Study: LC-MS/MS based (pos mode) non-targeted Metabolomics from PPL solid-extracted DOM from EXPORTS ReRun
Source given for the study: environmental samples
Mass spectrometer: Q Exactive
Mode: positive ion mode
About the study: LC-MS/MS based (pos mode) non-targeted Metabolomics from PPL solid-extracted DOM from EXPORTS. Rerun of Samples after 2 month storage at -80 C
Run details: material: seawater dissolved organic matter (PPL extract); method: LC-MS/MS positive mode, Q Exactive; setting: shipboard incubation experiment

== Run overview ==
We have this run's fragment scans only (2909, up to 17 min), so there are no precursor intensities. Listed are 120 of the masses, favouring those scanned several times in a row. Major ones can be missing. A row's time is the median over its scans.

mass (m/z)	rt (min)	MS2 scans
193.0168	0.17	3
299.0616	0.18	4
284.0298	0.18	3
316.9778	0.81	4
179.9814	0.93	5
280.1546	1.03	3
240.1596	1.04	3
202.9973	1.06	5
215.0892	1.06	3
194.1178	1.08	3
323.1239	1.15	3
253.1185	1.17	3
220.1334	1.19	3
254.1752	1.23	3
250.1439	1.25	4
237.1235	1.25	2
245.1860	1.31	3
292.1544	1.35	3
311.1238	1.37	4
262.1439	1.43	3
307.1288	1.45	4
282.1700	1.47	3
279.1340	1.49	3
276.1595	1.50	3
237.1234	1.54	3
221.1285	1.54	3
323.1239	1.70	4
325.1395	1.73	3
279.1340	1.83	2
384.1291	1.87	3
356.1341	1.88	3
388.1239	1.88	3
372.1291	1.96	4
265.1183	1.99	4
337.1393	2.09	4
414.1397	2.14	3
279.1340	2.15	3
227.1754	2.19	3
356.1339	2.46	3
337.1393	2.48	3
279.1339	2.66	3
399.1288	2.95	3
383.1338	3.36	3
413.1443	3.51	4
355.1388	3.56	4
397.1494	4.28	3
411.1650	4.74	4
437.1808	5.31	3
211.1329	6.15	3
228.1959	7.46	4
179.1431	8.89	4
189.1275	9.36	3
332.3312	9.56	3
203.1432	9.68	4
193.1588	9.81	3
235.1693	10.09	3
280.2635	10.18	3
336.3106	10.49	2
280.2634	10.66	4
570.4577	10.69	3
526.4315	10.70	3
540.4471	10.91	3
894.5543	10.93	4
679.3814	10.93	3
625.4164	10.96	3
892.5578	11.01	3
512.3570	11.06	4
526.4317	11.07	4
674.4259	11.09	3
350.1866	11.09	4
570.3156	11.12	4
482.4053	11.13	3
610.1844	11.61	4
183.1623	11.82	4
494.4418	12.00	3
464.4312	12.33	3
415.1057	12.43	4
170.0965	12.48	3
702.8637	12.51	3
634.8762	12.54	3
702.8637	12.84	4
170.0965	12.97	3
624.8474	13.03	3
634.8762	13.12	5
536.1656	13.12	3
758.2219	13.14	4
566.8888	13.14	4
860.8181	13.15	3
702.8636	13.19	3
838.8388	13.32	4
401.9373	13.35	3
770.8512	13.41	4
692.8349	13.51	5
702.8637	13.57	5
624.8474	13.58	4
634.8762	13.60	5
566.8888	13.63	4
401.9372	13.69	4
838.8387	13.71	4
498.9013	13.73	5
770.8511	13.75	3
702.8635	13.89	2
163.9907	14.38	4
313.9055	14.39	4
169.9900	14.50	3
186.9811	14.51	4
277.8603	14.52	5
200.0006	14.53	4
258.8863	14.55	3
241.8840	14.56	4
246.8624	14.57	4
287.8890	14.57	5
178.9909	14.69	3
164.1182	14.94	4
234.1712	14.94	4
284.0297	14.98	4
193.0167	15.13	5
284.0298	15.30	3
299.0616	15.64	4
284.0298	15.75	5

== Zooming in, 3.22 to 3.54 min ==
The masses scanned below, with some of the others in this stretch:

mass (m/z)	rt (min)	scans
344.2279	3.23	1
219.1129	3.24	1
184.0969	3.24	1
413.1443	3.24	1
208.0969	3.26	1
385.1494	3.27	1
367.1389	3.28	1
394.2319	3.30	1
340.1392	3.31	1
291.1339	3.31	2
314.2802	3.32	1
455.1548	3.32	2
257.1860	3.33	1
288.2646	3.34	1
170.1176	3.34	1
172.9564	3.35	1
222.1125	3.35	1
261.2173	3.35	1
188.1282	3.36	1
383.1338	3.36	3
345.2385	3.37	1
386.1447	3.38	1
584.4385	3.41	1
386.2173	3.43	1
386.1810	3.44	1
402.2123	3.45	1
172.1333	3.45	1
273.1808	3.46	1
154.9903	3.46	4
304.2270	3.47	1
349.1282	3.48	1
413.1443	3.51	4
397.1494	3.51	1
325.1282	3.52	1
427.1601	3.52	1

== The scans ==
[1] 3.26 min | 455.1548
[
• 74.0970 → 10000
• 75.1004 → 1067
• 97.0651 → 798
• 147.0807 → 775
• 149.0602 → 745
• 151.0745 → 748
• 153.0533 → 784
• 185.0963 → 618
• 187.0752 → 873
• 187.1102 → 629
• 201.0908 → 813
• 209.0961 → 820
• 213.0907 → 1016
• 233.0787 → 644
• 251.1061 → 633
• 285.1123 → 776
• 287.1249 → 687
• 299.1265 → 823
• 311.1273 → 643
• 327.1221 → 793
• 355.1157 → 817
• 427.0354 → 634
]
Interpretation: By mass alone: 97.0651 C6H9O+, 74.0970 C4H12N+. No formula scored well. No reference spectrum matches.

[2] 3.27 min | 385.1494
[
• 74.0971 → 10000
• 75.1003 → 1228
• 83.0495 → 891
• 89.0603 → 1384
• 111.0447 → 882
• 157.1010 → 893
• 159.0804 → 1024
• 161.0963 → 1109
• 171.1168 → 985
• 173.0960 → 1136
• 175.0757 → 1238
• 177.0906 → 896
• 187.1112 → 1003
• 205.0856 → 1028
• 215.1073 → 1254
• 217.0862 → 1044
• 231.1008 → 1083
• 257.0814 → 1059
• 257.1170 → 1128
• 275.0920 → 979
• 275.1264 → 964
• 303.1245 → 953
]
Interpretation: Likely formula C18H24O9 ([M+H]+, ion C18H25O9+).

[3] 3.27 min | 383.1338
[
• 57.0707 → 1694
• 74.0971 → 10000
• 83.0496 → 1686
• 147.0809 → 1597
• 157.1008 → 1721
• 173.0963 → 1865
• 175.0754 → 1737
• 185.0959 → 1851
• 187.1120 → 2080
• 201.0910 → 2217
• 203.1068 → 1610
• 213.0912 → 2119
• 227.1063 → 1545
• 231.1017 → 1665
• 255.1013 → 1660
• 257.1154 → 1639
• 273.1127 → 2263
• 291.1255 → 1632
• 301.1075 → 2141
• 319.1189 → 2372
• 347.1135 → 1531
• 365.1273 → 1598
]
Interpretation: Likely formula C18H22O9 ([M+H]+, ion C18H23O9+).
Fragment ions: 57.0707 C4H9+; 83.0496 C5H7O+; 147.0809 C10H11O+; 157.1008 C12H13+; 173.0963 C12H13O+; 175.0754 C11H11O2+; 185.0959 C13H13O+; 187.1120 C13H15O+; 201.0910 C13H13O2+; 203.1068 C13H15O2+; 213.0912 C14H13O2+; 227.1063 C15H15O2+; 231.1017 C14H15O3+; 255.1013 C16H15O3+; 273.1127 C16H17O4+; 301.1075 C17H17O5+; 319.1189 C17H19O6+ loss of CH2O2 + H2O; 347.1135 C18H19O7+ loss of 2 H2O

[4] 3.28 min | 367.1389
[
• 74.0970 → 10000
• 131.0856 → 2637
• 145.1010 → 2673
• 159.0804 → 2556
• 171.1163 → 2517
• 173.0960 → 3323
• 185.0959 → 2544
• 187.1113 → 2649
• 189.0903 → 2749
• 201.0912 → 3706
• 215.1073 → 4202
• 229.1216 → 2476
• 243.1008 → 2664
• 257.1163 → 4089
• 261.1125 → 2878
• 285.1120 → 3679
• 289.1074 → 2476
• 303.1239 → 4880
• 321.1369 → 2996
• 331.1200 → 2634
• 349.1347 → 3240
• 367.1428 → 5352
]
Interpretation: Precursor loses CH2O2 + H2O to 303.1239. By mass alone: 159.0804 C11H11O+, 131.0856 C10H11+, 74.0970 C4H12N+. No formula scored well. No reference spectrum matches.

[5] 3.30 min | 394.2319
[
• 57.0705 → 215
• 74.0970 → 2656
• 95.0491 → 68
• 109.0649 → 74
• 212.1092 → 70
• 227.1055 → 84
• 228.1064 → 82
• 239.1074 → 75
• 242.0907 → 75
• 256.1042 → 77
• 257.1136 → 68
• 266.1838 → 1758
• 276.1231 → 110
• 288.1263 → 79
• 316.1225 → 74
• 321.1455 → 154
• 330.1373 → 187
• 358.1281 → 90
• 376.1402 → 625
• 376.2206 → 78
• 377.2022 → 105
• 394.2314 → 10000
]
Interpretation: Ion formula probably C18H33N3NaO5+.
Fragment ions: 57.0705 C4H9+; 74.0970 C4H12N+; 266.1838 C12H25N3NaO2+; 394.2314 C18H33N3NaO5+ (precursor)

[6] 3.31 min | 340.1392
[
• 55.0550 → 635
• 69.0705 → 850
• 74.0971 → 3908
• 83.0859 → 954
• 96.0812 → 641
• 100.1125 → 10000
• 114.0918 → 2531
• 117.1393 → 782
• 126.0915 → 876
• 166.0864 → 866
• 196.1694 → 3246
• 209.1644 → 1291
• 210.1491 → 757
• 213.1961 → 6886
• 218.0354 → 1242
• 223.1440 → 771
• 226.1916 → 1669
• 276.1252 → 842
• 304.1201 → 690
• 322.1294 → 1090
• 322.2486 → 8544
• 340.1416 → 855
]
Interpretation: Ion formula probably C16H22NO7+.

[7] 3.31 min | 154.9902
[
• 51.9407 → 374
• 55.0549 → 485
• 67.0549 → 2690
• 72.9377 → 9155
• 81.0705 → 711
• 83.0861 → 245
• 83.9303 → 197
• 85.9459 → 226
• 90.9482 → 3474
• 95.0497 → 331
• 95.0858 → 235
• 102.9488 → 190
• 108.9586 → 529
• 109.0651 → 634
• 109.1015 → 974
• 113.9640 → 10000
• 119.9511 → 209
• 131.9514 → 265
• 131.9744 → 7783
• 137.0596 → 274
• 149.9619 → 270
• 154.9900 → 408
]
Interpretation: Likely inorganic or metal-containing ion.

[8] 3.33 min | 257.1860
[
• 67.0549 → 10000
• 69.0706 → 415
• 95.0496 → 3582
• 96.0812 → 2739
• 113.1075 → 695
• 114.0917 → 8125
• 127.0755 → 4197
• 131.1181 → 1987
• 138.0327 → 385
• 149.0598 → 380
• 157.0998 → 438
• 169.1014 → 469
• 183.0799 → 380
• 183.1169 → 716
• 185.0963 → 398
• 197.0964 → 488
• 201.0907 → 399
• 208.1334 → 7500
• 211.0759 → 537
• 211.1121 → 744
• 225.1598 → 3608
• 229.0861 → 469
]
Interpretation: Likely formula C13H24N2O3 ([M+H]+, ion C13H25N2O3+).
Fragment ions: 67.0549 C5H7+; 69.0706 C5H9+; 95.0496 C6H7O+; 96.0812 C6H10N+; 113.1075 C6H13N2+; 114.0917 C6H12NO+; 127.0755 C7H11O2+; 131.1181 C6H15N2O+; 208.1334 C12H18NO2+; 225.1598 C12H21N2O2+ loss of CH4O

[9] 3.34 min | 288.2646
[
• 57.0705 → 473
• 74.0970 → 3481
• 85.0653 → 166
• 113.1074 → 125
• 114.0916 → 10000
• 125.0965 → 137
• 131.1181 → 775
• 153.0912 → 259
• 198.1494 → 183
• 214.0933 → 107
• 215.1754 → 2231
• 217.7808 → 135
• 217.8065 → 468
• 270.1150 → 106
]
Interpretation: Formula candidates: C15H34N3O2+, score 0.78. Top candidate: [M+H]+ of C15H33N3O2. Assuming C15H34N3O2+: assigned product ions: 215.1754 C11H23N2O2+, 131.1181 C6H15N2O+, 114.0916 C6H12NO+, 74.0970 C4H12N+, 57.0705 C4H9+. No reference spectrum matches.

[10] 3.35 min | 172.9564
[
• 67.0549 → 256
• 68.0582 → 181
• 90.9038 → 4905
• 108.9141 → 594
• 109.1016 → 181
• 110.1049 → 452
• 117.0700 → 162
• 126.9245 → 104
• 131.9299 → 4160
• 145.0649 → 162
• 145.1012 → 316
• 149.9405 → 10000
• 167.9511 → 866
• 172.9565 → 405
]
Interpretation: Likely inorganic or metal-containing ion.

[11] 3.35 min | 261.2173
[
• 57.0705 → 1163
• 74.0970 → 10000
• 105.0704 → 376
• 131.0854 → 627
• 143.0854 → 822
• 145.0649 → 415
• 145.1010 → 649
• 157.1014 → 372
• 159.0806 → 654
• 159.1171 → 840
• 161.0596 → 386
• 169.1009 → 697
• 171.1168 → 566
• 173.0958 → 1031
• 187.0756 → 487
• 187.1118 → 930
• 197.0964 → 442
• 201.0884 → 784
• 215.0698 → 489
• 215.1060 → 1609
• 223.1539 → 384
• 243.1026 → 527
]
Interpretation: By mass alone: 74.0970 C4H12N+. No formula scored well. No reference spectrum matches.

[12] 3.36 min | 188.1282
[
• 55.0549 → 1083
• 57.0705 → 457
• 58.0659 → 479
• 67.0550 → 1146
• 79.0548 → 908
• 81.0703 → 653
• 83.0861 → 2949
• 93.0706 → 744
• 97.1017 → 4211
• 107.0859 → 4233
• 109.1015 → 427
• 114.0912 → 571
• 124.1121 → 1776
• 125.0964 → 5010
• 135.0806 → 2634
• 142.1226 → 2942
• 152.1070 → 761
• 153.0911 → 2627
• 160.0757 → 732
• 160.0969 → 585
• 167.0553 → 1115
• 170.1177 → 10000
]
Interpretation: Tentatively 9-amino-9-oxononanoic acid, NC(=O)CCCCCCCC(=O)O (C9H17NO3, [M+H]+).
Ranked candidates for C9H17NO3 [M+H]+: 9-amino-9-oxononanoic acid, NC(=O)CCCCCCCC(=O)O, p=0.52; 8-amino-7-oxononanoic acid, CC(N)C(=O)CCCCCC(=O)O, p=0.07; 8-amino-2-methyl-8-oxooctanoic acid, CC(CCCCCC(N)=O)C(=O)O, p=0.05; not listed, p=0.36
Fragment ions: 55.0549 C4H7+; 57.0705 C4H9+; 58.0659 C3H8N+; 67.0550 C5H7+; 79.0548 C6H7+; 81.0703 C6H9+; 83.0861 C6H11+; 93.0706 C7H9+; 97.1017 C7H13+ loss of C2H5NO3; 107.0859 C8H11+; 109.1015 C8H13+ loss of CH5NO3; 114.0912 C6H12NO+ loss of C3H6O2; 124.1121 C8H14N+ loss of CH2O2 + H2O; 125.0964 C8H13O+ loss of CH5NO2; 135.0806 C9H11O+ loss of 2 H2O + NH3; 142.1226 C8H16NO+ loss of CH2O2; 152.1070 C9H14NO+ loss of 2 H2O; 153.0911 C9H13O2+ loss of H2O + NH3; 160.0969 C7H14NO3+ loss of C2H4; 170.1177 C9H16NO2+ loss of H2O

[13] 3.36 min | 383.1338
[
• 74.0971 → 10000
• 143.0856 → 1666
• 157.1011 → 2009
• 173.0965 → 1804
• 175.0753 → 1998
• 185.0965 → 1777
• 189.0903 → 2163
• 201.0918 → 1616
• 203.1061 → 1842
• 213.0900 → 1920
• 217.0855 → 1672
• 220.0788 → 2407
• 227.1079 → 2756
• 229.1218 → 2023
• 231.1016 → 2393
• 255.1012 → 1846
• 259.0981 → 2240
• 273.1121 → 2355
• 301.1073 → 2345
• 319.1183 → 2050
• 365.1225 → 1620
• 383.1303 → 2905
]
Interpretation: Likely formula C18H22O9 ([M+H]+, ion C18H23O9+).
Fragment ions: 143.0856 C11H11+; 157.1011 C12H13+; 173.0965 C12H13O+; 175.0753 C11H11O2+; 185.0965 C13H13O+; 201.0918 C13H13O2+; 217.0855 C13H13O3+; 227.1079 C15H15O2+; 231.1016 C14H15O3+; 259.0981 C15H15O4+; 273.1121 C16H17O4+; 301.1073 C17H17O5+; 319.1183 C17H19O6+ loss of CH2O2 + H2O; 383.1303 C18H23O9+ (precursor)

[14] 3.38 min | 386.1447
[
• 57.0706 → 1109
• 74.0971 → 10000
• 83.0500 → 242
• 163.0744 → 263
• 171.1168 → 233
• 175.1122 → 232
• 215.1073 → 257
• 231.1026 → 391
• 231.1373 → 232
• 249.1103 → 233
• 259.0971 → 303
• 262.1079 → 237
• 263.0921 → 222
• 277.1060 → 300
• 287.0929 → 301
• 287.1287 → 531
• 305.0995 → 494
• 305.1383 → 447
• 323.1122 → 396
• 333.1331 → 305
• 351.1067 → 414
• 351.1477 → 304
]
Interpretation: Ion formula probably C17H24NO9+. A better scan would help confirm this.
Fragment ions: 57.0706 C4H9+

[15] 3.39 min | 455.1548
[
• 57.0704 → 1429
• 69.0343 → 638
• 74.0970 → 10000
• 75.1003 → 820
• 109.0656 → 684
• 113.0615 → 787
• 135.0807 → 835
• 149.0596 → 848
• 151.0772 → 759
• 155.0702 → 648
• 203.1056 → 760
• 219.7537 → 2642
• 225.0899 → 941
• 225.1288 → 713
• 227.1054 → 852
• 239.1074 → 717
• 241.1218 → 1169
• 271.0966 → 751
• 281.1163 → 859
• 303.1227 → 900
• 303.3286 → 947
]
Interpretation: By mass alone: 155.0702 C8H11O3+, 135.0807 C9H11O+, 109.0656 C7H9O+, 74.0970 C4H12N+, 57.0704 C4H9+. No formula scored well. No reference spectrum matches.

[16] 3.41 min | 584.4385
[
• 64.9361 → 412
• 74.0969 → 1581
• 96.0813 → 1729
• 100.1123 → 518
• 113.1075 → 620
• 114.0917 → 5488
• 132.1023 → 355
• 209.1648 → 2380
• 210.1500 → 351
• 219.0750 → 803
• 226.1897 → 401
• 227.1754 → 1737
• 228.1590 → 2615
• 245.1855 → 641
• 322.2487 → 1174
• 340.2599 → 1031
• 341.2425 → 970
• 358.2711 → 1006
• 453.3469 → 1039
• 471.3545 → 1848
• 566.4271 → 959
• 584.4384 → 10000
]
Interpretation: [M+H]+ of C30H57N5O6, probably NCCCCCC(=O)NCCCCCC(=O)NCCCCCC(=O)NCCCCCC(=O)NCCCCCC(=O)O.
Ranked candidates for C30H57N5O6 [M+H]+: NCCCCCC(=O)NCCCCCC(=O)NCCCCCC(=O)NCCCCCC(=O)NCCCCCC(=O)O, p=0.79; not listed, p=0.21
Fragment ions: 74.0969 C4H12N+; 96.0813 C6H10N+; 100.1123 C6H14N+; 113.1075 C6H13N2+; 114.0917 C6H12NO+; 132.1023 C6H14NO2+; 209.1648 C12H21N2O+; 210.1500 C12H20NO2+; 227.1754 C12H23N2O2+; 322.2487 C18H32N3O2+; 340.2599 C18H34N3O3+; 341.2425 C16H31N5O3+•; 358.2711 C18H36N3O4+; 471.3545 C24H47N4O5+; 584.4384 C30H58N5O6+ (precursor)

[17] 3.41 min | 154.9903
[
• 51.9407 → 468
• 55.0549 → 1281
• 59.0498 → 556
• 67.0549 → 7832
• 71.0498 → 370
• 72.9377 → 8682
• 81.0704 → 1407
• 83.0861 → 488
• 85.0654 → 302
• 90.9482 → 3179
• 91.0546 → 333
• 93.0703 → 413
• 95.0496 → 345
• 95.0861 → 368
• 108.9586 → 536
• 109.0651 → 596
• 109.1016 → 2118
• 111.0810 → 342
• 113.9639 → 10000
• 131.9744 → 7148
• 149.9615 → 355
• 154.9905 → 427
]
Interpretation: Likely iron adduct ion: FeC4H7N2O+.

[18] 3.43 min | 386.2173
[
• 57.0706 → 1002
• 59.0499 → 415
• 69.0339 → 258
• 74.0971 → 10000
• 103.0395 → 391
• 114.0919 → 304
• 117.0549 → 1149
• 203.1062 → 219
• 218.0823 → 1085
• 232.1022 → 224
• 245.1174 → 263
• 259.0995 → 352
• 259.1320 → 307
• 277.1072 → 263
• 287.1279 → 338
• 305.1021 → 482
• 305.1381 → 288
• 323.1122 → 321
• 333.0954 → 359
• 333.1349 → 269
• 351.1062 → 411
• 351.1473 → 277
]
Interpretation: Ion formula probably C19H32NO7+. A better scan would help confirm this.
Fragment ions: 57.0706 C4H9+; 59.0499 C3H7O+; 117.0549 C5H9O3+

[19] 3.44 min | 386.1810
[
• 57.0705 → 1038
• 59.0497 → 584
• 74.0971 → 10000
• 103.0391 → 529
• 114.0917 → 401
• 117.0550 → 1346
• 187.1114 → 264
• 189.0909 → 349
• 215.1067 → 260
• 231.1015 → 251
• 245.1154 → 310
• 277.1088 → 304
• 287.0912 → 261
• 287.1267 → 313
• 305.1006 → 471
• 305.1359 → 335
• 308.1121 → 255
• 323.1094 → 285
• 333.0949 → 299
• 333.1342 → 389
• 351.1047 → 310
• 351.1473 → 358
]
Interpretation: Ion formula probably C18H28NO8+.
Fragment ions: 57.0705 C4H9+; 59.0497 C3H7O+; 103.0391 C4H7O3+; 117.0550 C5H9O3+

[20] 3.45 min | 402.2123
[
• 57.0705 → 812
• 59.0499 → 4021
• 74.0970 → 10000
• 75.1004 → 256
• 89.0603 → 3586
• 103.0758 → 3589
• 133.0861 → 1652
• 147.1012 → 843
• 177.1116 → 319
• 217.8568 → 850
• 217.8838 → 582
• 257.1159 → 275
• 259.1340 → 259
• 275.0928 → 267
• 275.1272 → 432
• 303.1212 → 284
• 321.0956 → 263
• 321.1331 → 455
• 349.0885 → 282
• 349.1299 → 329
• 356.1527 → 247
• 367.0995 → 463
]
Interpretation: By mass alone: 133.0861 C6H13O3+, 103.0758 C5H11O2+, 89.0603 C4H9O2+, 74.0970 C4H12N+, 57.0705 C4H9+. No formula scored well. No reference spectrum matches.

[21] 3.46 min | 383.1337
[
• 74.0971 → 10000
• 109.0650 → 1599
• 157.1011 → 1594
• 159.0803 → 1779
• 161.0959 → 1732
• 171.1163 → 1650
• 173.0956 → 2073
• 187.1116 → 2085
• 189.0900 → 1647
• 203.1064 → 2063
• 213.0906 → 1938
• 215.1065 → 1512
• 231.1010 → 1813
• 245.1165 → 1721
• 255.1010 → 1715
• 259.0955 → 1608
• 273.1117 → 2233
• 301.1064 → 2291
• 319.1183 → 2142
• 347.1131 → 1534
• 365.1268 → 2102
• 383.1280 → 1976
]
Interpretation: Likely formula C18H22O9 ([M+H]+, ion C18H23O9+).
Fragment ions: 109.0650 C7H9O+; 157.1011 C12H13+; 159.0803 C11H11O+; 161.0959 C11H13O+; 171.1163 C13H15+; 173.0956 C12H13O+; 187.1116 C13H15O+; 203.1064 C13H15O2+; 213.0906 C14H13O2+; 215.1065 C14H15O2+; 319.1183 C17H19O6+ loss of CH2O2 + H2O; 347.1131 C18H19O7+ loss of 2 H2O

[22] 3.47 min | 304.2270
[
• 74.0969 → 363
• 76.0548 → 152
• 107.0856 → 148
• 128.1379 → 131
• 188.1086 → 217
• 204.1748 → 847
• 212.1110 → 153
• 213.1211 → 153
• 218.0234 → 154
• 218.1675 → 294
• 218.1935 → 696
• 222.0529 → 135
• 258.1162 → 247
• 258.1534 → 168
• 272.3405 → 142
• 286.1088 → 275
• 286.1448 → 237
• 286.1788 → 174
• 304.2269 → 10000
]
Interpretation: Composition C19H30NO2+; not identified further.

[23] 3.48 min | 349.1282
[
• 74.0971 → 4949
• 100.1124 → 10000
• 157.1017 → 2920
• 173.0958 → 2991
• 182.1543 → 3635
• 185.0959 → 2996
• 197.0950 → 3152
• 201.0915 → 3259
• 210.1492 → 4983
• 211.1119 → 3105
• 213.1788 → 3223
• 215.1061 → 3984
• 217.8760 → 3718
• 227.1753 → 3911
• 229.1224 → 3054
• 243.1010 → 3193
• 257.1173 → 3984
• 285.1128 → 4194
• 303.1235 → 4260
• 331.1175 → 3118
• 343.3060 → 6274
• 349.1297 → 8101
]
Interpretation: Likely formula C18H20O7 ([M+H]+, ion C18H21O7+).

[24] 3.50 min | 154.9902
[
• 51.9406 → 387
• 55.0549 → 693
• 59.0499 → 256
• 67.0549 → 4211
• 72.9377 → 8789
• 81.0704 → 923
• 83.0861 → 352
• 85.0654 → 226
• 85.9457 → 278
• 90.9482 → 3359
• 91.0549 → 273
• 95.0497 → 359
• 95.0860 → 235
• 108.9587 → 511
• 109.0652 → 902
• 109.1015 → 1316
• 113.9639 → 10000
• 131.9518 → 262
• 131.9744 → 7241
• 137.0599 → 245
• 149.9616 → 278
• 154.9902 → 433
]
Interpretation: Likely iron adduct ion: FeC4H7N2O+.

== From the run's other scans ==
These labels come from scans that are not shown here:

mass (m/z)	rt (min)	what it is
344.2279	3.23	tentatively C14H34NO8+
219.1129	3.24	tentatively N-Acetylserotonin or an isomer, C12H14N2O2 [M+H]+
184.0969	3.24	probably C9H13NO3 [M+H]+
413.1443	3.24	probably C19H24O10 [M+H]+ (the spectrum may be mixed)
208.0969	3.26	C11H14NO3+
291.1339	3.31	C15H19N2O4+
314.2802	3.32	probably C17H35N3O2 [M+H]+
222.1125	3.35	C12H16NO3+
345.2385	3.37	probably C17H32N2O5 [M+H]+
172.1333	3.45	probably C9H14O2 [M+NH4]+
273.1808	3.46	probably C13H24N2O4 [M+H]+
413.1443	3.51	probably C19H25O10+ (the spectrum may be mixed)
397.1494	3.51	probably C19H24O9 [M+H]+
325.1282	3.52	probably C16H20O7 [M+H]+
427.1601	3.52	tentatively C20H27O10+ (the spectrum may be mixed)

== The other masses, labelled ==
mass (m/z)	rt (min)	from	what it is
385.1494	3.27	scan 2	probably C18H24O9 [M+H]+
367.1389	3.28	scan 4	unlabelled
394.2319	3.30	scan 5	tentatively C18H33N3NaO5+
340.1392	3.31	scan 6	tentatively C16H22NO7+
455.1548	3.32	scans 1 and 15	unlabelled
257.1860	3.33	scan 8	probably C13H24N2O3 [M+H]+
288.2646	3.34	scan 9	unlabelled
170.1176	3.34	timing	probably [M+H-H2O]+ of the molecule that gives 188.1282 (tentatively 9-amino-9-oxononanoic acid)
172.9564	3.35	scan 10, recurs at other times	probably an inorganic or metal-containing ion (perhaps background, or a peak's tail)
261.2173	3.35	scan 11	unlabelled
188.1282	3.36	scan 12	tentatively 9-amino-9-oxononanoic acid, C9H17NO3 [M+H]+
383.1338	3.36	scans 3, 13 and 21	probably C18H22O9 [M+H]+
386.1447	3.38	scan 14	tentatively C17H24NO9+
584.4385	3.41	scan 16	likely NCCCCCC(=O)NCCCCCC(=O)NCCCCCC(=O)NCCCCCC(=O)NCCCCCC(=O)O, C30H57N5O6 [M+H]+, usually a lab contaminant
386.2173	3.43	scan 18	tentatively C19H32NO7+
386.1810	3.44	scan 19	tentatively C18H28NO8+
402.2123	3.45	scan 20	unlabelled
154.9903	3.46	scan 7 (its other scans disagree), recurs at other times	probably an inorganic or metal-containing ion (perhaps background, or a peak's tail)
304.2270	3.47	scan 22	probably C19H30NO2+
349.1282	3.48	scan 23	probably C18H20O7 [M+H]+

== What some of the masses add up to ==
- At 3.36 min, 2 masses probably come from one molecule, tentatively 9-amino-9-oxononanoic acid (C9H17NO3): 188.1282 [M+H]+ and 170.1176 [M+H-H2O]+.